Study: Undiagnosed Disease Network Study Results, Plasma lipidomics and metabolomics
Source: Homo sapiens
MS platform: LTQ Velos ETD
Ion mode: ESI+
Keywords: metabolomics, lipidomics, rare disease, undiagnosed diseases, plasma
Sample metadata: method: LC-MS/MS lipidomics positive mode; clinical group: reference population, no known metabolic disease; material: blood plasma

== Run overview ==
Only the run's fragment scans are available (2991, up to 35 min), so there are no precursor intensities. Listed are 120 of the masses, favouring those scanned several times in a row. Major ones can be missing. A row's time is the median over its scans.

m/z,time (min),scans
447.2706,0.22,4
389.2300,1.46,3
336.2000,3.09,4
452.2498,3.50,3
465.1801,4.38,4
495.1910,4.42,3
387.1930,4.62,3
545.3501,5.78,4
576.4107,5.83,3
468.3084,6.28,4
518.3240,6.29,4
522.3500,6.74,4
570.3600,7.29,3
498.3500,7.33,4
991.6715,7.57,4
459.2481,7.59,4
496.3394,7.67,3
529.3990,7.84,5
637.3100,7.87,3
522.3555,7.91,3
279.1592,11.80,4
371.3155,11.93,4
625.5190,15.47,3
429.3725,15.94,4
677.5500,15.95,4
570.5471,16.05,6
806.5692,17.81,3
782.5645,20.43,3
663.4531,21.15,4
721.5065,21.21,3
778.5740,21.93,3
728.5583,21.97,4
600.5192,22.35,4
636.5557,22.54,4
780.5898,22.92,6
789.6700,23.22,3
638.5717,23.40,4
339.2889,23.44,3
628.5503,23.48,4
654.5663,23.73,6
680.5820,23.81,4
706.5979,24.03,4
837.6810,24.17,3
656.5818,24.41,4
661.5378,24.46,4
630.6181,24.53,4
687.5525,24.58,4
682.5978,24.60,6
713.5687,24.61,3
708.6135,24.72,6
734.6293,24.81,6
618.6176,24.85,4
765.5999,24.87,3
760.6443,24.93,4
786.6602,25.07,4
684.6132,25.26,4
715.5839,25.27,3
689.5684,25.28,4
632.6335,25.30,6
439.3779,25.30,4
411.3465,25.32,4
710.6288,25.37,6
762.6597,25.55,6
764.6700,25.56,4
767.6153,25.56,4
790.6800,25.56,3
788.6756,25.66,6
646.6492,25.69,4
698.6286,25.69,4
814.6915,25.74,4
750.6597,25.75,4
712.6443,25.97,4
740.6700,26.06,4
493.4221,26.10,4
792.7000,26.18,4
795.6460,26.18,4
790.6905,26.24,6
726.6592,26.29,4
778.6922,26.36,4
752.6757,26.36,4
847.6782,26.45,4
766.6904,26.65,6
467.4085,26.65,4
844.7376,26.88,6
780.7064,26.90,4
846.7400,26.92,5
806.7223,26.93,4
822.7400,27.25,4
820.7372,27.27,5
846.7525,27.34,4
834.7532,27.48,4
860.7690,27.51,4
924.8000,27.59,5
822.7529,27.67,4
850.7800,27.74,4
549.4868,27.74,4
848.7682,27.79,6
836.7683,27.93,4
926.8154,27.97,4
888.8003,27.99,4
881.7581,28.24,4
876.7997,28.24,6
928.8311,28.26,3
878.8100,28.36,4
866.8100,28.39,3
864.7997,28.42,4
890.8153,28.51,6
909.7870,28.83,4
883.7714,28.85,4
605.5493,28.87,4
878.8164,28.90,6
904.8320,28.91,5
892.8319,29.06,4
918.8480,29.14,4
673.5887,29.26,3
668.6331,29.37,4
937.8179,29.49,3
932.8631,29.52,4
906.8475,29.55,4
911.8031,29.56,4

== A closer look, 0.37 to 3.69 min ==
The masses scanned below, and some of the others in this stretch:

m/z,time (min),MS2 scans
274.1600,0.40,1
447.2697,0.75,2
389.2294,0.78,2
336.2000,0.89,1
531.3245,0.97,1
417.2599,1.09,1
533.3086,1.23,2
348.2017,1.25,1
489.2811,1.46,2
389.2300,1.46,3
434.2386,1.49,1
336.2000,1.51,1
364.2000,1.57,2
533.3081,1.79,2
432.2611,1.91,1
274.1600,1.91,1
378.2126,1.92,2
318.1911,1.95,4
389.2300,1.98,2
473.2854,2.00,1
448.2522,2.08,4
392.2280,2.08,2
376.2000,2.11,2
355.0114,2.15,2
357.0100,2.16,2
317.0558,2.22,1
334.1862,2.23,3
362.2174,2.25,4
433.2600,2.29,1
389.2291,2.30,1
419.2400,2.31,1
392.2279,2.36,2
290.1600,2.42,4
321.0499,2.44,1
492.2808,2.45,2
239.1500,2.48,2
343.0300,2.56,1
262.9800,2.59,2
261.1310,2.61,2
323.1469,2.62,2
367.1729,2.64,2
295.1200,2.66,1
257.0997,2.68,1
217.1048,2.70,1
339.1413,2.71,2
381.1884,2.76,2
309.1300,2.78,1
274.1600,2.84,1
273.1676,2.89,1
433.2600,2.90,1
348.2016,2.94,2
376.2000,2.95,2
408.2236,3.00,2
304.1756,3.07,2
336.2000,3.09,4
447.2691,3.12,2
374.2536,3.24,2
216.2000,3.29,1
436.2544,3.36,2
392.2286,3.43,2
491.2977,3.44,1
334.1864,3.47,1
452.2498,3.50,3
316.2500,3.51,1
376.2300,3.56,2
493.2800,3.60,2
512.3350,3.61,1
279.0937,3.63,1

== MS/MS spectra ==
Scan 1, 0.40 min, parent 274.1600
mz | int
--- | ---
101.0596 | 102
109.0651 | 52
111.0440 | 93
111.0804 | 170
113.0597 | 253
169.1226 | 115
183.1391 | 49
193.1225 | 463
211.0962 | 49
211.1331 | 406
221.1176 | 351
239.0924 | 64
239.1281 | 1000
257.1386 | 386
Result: Fragments with one fitting formula: 169.1226 C10H17O2+, 113.0597 C6H9O2+, 111.0804 C7H11O+, 111.0440 C6H7O2+, 101.0596 C5H9O2+.

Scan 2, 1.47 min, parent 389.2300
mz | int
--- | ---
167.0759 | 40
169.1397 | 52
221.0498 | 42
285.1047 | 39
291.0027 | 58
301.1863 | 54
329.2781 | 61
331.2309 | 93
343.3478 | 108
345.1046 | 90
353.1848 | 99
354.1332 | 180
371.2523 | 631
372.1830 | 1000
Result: Tentative composition C21H34NaO5+. A better scan would help confirm this. Much of the strong signal is not assigned to this ion.

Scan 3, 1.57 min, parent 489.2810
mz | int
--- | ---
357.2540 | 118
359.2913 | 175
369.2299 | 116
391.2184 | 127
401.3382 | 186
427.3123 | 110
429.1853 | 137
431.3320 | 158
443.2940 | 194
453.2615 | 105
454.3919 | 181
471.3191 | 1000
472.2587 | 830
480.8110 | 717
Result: Losses from the precursor: 2 H2O to 453.2615.

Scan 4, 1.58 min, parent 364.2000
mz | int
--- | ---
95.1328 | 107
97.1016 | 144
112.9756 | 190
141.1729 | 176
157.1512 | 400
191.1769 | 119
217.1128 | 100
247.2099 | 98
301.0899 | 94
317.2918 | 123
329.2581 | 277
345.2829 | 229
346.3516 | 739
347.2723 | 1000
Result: Fragments with one fitting formula: 97.1016 C7H13+.

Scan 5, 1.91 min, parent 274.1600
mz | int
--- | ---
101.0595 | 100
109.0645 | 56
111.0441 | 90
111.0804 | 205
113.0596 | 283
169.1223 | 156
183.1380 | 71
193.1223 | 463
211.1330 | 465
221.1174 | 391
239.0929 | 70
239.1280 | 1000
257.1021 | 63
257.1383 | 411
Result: Fragments with one fitting formula: 169.1223 C10H17O2+, 113.0596 C6H9O2+, 111.0804 C7H11O+, 111.0441 C6H7O2+, 101.0595 C5H9O2+.

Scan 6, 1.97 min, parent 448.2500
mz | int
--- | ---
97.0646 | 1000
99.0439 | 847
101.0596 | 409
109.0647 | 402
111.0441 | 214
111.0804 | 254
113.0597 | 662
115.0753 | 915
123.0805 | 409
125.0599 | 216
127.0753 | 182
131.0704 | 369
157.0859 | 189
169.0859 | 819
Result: Fragments with one fitting formula: 115.0753 C6H11O2+, 113.0597 C6H9O2+, 101.0596 C5H9O2+, 99.0439 C5H7O2+, 97.0646 C6H9O+. Candidate ion formulas, none certain: C25H38NO4S+ 0.13.

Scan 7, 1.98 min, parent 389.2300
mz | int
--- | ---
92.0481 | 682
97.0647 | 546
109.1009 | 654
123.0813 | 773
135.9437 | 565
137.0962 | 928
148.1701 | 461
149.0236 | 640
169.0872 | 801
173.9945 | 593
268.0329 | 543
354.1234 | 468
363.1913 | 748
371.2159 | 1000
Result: Tentative composition C21H34NaO5+. A better scan would help confirm this.

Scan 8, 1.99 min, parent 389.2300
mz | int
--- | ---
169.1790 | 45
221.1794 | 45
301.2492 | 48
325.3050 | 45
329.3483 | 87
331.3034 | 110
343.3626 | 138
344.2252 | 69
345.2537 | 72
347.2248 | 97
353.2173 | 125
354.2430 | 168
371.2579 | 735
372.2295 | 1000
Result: Tentative composition C21H34NaO5+. A better scan would help confirm this.

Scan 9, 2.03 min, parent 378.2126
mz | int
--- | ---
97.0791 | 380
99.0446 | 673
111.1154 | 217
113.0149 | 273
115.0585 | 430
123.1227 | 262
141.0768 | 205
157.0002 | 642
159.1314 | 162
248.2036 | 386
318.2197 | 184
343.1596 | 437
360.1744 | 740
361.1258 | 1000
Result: Fragments with one fitting formula: 141.0768 C5H9N4O+, 99.0446 C5H7O2+.

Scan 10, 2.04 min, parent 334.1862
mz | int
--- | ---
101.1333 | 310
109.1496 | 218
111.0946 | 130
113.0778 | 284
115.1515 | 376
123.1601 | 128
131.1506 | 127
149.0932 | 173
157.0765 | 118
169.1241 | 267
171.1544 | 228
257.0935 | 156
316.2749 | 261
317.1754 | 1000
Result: Tentative composition C15H28NO7+. A better scan would help confirm this. Much of the strong signal is not assigned to this ion.

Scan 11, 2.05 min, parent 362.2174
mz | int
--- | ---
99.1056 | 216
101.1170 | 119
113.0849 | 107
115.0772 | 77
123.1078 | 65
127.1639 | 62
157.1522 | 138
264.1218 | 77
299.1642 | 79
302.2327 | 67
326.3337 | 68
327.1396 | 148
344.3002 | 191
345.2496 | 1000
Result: Ion formula C17H32NO7+; adduct and structure open. A better scan would help confirm this. Much of the strong signal is not assigned to this ion.

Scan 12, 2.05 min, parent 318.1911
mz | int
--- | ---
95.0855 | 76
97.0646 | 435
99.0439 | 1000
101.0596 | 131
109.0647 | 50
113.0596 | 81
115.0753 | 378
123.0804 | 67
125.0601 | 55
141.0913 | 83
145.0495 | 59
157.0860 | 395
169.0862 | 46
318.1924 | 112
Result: Fragment formulas: 99.0439 C5H7O2+, 97.0646 C6H9O+. Likely formula C15H24O6 ([M+NH4]+, ion C15H28NO6+).
Ranked candidates for C15H24O6 [M+NH4]+: CC=COC1C(C2COC(C)(C)O2)OC2OC(C)(C)OC21, p=11%; not listed, p=89%

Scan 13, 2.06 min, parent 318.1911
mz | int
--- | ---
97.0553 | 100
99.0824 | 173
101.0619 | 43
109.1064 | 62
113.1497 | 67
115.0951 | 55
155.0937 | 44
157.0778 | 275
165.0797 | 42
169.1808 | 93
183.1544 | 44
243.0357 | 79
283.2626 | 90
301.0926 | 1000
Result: Ion formula C15H28NO6+; adduct and structure open. A better scan would help confirm this. Much of the strong signal is not assigned to this ion.

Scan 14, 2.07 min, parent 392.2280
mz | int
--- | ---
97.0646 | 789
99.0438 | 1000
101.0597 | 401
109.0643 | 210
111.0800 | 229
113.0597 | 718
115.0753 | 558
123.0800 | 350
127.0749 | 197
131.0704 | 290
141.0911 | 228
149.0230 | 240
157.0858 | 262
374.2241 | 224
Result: Peaks explained: 115.0753 C6H11O2+, 113.0597 C6H9O2+, 99.0438 C5H7O2+, 97.0646 C6H9O+. Tentative composition C18H34NO8+.

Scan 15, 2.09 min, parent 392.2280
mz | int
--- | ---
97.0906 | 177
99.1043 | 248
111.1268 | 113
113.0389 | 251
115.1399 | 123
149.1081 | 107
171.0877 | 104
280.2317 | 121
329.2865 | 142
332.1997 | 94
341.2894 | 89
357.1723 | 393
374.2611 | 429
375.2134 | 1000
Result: Tentative composition C18H34NO8+. A better scan would help confirm this. Much of the strong signal is not assigned to this ion.

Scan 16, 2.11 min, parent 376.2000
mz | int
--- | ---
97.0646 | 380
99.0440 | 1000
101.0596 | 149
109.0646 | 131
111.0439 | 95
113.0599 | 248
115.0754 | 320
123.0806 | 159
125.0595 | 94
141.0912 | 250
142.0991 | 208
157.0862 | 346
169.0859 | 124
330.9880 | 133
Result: Fragments with one fitting formula: 157.0862 C8H13O3+, 141.0912 C8H13O2+, 115.0754 C6H11O2+, 99.0440 C5H7O2+, 97.0646 C6H9O+.

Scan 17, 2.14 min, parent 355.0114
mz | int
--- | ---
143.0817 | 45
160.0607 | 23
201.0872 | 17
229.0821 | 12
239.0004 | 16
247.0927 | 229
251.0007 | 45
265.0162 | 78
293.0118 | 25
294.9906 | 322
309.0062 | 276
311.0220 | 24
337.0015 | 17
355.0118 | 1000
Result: Losses from the precursor: CH2O2 to 309.0062, C2H4O2 to 294.9906. Fragments with one fitting formula: 143.0817 C6H11N2O2+. Candidate ion formulas, none certain: C9H17ClKN2O6S+ 0.09.

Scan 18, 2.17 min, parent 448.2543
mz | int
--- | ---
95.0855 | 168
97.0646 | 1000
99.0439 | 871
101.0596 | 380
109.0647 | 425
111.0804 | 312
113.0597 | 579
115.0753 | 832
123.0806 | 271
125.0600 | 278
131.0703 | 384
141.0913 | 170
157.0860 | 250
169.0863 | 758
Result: Assigned ions: 115.0753 C6H11O2+, 99.0439 C5H7O2+, 97.0646 C6H9O+. Tentative composition C21H38NO9+.

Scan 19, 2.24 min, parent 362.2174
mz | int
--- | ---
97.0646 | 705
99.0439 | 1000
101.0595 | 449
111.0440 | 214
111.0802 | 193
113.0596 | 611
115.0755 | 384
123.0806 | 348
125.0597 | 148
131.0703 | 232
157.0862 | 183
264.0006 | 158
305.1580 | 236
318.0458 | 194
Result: Fragments: 99.0439 C5H7O2+, 97.0646 C6H9O+. Likely formula C17H28O7 ([M+NH4]+, ion C17H32NO7+).

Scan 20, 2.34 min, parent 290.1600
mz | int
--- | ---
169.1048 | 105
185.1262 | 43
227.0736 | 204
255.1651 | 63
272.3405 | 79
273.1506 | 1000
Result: Ion formula C13H24NO6+; adduct and structure open. A better scan would help confirm this. Much of the strong signal is not assigned to this ion.

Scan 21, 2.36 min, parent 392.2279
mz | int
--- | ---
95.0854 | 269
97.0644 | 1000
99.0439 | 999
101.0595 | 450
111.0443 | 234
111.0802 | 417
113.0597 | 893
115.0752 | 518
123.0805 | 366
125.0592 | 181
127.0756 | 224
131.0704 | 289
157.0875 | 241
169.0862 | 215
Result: Peaks explained: 115.0752 C6H11O2+, 113.0597 C6H9O2+, 99.0439 C5H7O2+, 97.0644 C6H9O+. Tentative composition C18H34NO8+.

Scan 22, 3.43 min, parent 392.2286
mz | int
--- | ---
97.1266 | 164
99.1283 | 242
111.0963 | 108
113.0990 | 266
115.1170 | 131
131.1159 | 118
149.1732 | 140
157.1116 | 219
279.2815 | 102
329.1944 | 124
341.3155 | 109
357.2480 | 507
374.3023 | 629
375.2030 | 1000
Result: Losses from the precursor: NH3 to 375.2030. Tentative composition C19H30N5O4+. Much of the strong signal is not assigned to this ion.

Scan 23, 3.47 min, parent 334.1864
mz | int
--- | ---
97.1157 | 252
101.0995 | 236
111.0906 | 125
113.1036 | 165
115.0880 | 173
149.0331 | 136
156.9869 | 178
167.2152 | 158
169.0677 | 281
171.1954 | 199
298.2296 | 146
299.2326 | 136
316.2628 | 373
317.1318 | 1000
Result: Tentative composition C15H28NO7+. A better scan would help confirm this. Much of the strong signal is not assigned to this ion.

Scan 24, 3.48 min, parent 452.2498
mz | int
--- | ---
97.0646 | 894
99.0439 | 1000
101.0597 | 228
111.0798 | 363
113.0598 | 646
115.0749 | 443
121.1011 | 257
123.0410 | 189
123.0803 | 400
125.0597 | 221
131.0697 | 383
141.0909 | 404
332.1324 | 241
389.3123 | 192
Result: Fragments with one fitting formula: 141.0909 C8H13O2+, 123.0803 C8H11O+, 113.0598 C6H9O2+, 99.0439 C5H7O2+, 97.0646 C6H9O+.

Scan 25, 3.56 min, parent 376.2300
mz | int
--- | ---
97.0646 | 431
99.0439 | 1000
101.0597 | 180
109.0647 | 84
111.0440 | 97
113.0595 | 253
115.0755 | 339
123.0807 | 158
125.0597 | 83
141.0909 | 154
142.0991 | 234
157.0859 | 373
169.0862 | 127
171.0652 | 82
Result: Candidate ion formulas, none certain: C16H35NNaO7+ 0.82. The first would be C16H35NO7 as [M+Na]+. If C16H35NNaO7+: fragments: 157.0859 C8H13O3+, 99.0439 C5H7O2+, 97.0646 C6H9O+.

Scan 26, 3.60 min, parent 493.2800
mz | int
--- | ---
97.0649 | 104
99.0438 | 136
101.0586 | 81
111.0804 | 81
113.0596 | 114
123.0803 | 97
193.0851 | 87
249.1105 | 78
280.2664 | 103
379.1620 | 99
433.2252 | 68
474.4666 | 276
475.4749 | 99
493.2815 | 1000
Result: Fragments with one fitting formula: 123.0803 C8H11O+, 113.0596 C6H9O2+, 111.0804 C7H11O+, 97.0649 C6H9O+.

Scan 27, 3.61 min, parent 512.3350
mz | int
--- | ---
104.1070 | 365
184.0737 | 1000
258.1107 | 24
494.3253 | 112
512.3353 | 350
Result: Losses from the precursor: H2O to 494.3253. Peaks explained: 494.3253 C24H49NO7P+, 184.0737 C5H15NO4P+, 104.1070 C5H14NO+. Tentatively the lipid LPC 16:0;O (C24H50NO8P, [M+H]+).

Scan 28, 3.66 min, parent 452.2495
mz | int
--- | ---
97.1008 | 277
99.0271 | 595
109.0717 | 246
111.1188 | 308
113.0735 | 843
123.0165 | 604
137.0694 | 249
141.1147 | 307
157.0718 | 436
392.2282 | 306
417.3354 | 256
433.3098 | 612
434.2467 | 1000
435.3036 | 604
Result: Losses from the precursor: C2H4O2 to 392.2282. Fragments with one fitting formula: 97.1008 C7H13+.

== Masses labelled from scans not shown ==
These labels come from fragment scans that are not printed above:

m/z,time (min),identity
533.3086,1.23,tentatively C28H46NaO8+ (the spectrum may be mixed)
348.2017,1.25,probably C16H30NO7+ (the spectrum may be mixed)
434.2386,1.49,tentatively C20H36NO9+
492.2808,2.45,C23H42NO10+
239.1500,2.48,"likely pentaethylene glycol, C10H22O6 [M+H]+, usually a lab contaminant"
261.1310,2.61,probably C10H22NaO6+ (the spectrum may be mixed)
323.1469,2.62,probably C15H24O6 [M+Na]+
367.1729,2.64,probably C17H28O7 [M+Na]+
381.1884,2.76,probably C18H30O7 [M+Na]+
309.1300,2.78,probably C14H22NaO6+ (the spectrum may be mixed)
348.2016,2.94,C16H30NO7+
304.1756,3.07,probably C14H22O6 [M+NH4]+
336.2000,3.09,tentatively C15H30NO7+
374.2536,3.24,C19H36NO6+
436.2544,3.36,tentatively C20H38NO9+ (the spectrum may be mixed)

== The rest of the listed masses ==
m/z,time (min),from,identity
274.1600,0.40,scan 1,unknown
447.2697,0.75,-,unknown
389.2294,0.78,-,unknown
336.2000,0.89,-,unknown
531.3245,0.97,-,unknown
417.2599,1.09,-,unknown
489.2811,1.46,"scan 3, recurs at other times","unknown (perhaps background, or a peak's tail)"
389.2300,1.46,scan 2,tentatively C21H34NaO5+ (the spectrum may be mixed)
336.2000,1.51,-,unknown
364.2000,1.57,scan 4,unknown
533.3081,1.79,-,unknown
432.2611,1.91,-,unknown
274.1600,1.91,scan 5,unknown
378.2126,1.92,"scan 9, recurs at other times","unknown (perhaps background, or a peak's tail)"
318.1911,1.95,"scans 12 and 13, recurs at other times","probably C15H24O6 [M+NH4]+ (perhaps background, or a peak's tail)"
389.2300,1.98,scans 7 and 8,tentatively C21H34NaO5+
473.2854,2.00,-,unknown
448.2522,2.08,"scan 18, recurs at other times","tentatively C21H38NO9+ (perhaps background, or a peak's tail)"
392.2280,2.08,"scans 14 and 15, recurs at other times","tentatively C18H34NO8+ (perhaps background, or a peak's tail)"
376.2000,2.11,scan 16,unknown
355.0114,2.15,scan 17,unknown
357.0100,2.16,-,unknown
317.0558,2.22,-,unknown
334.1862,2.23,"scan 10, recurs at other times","tentatively C15H28NO7+ (the spectrum may be mixed) (perhaps background, or a peak's tail)"
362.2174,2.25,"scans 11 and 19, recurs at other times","probably C17H28O7 [M+NH4]+ (perhaps background, or a peak's tail)"
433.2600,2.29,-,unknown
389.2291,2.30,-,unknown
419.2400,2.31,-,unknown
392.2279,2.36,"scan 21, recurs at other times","tentatively C18H34NO8+ (perhaps background, or a peak's tail)"
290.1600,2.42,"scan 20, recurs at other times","probably C13H24NO6+ (the spectrum may be mixed) (perhaps background, or a peak's tail)"
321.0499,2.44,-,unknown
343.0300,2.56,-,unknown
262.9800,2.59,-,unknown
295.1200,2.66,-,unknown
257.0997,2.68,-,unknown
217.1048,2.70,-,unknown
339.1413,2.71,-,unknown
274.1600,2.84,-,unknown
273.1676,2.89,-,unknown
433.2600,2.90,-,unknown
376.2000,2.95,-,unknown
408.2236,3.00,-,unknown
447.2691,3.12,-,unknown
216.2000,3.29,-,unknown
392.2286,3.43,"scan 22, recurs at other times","tentatively C19H30N5O4+ (the spectrum may be mixed) (perhaps background, or a peak's tail)"
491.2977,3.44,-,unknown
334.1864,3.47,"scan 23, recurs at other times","tentatively C15H28NO7+ (the spectrum may be mixed) (perhaps background, or a peak's tail)"
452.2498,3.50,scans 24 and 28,unknown
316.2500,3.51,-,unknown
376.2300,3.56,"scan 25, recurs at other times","unknown (perhaps background, or a peak's tail)"
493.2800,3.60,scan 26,unknown
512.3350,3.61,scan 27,"tentatively LPC 16:0;O, C24H50NO8P [M+H]+"
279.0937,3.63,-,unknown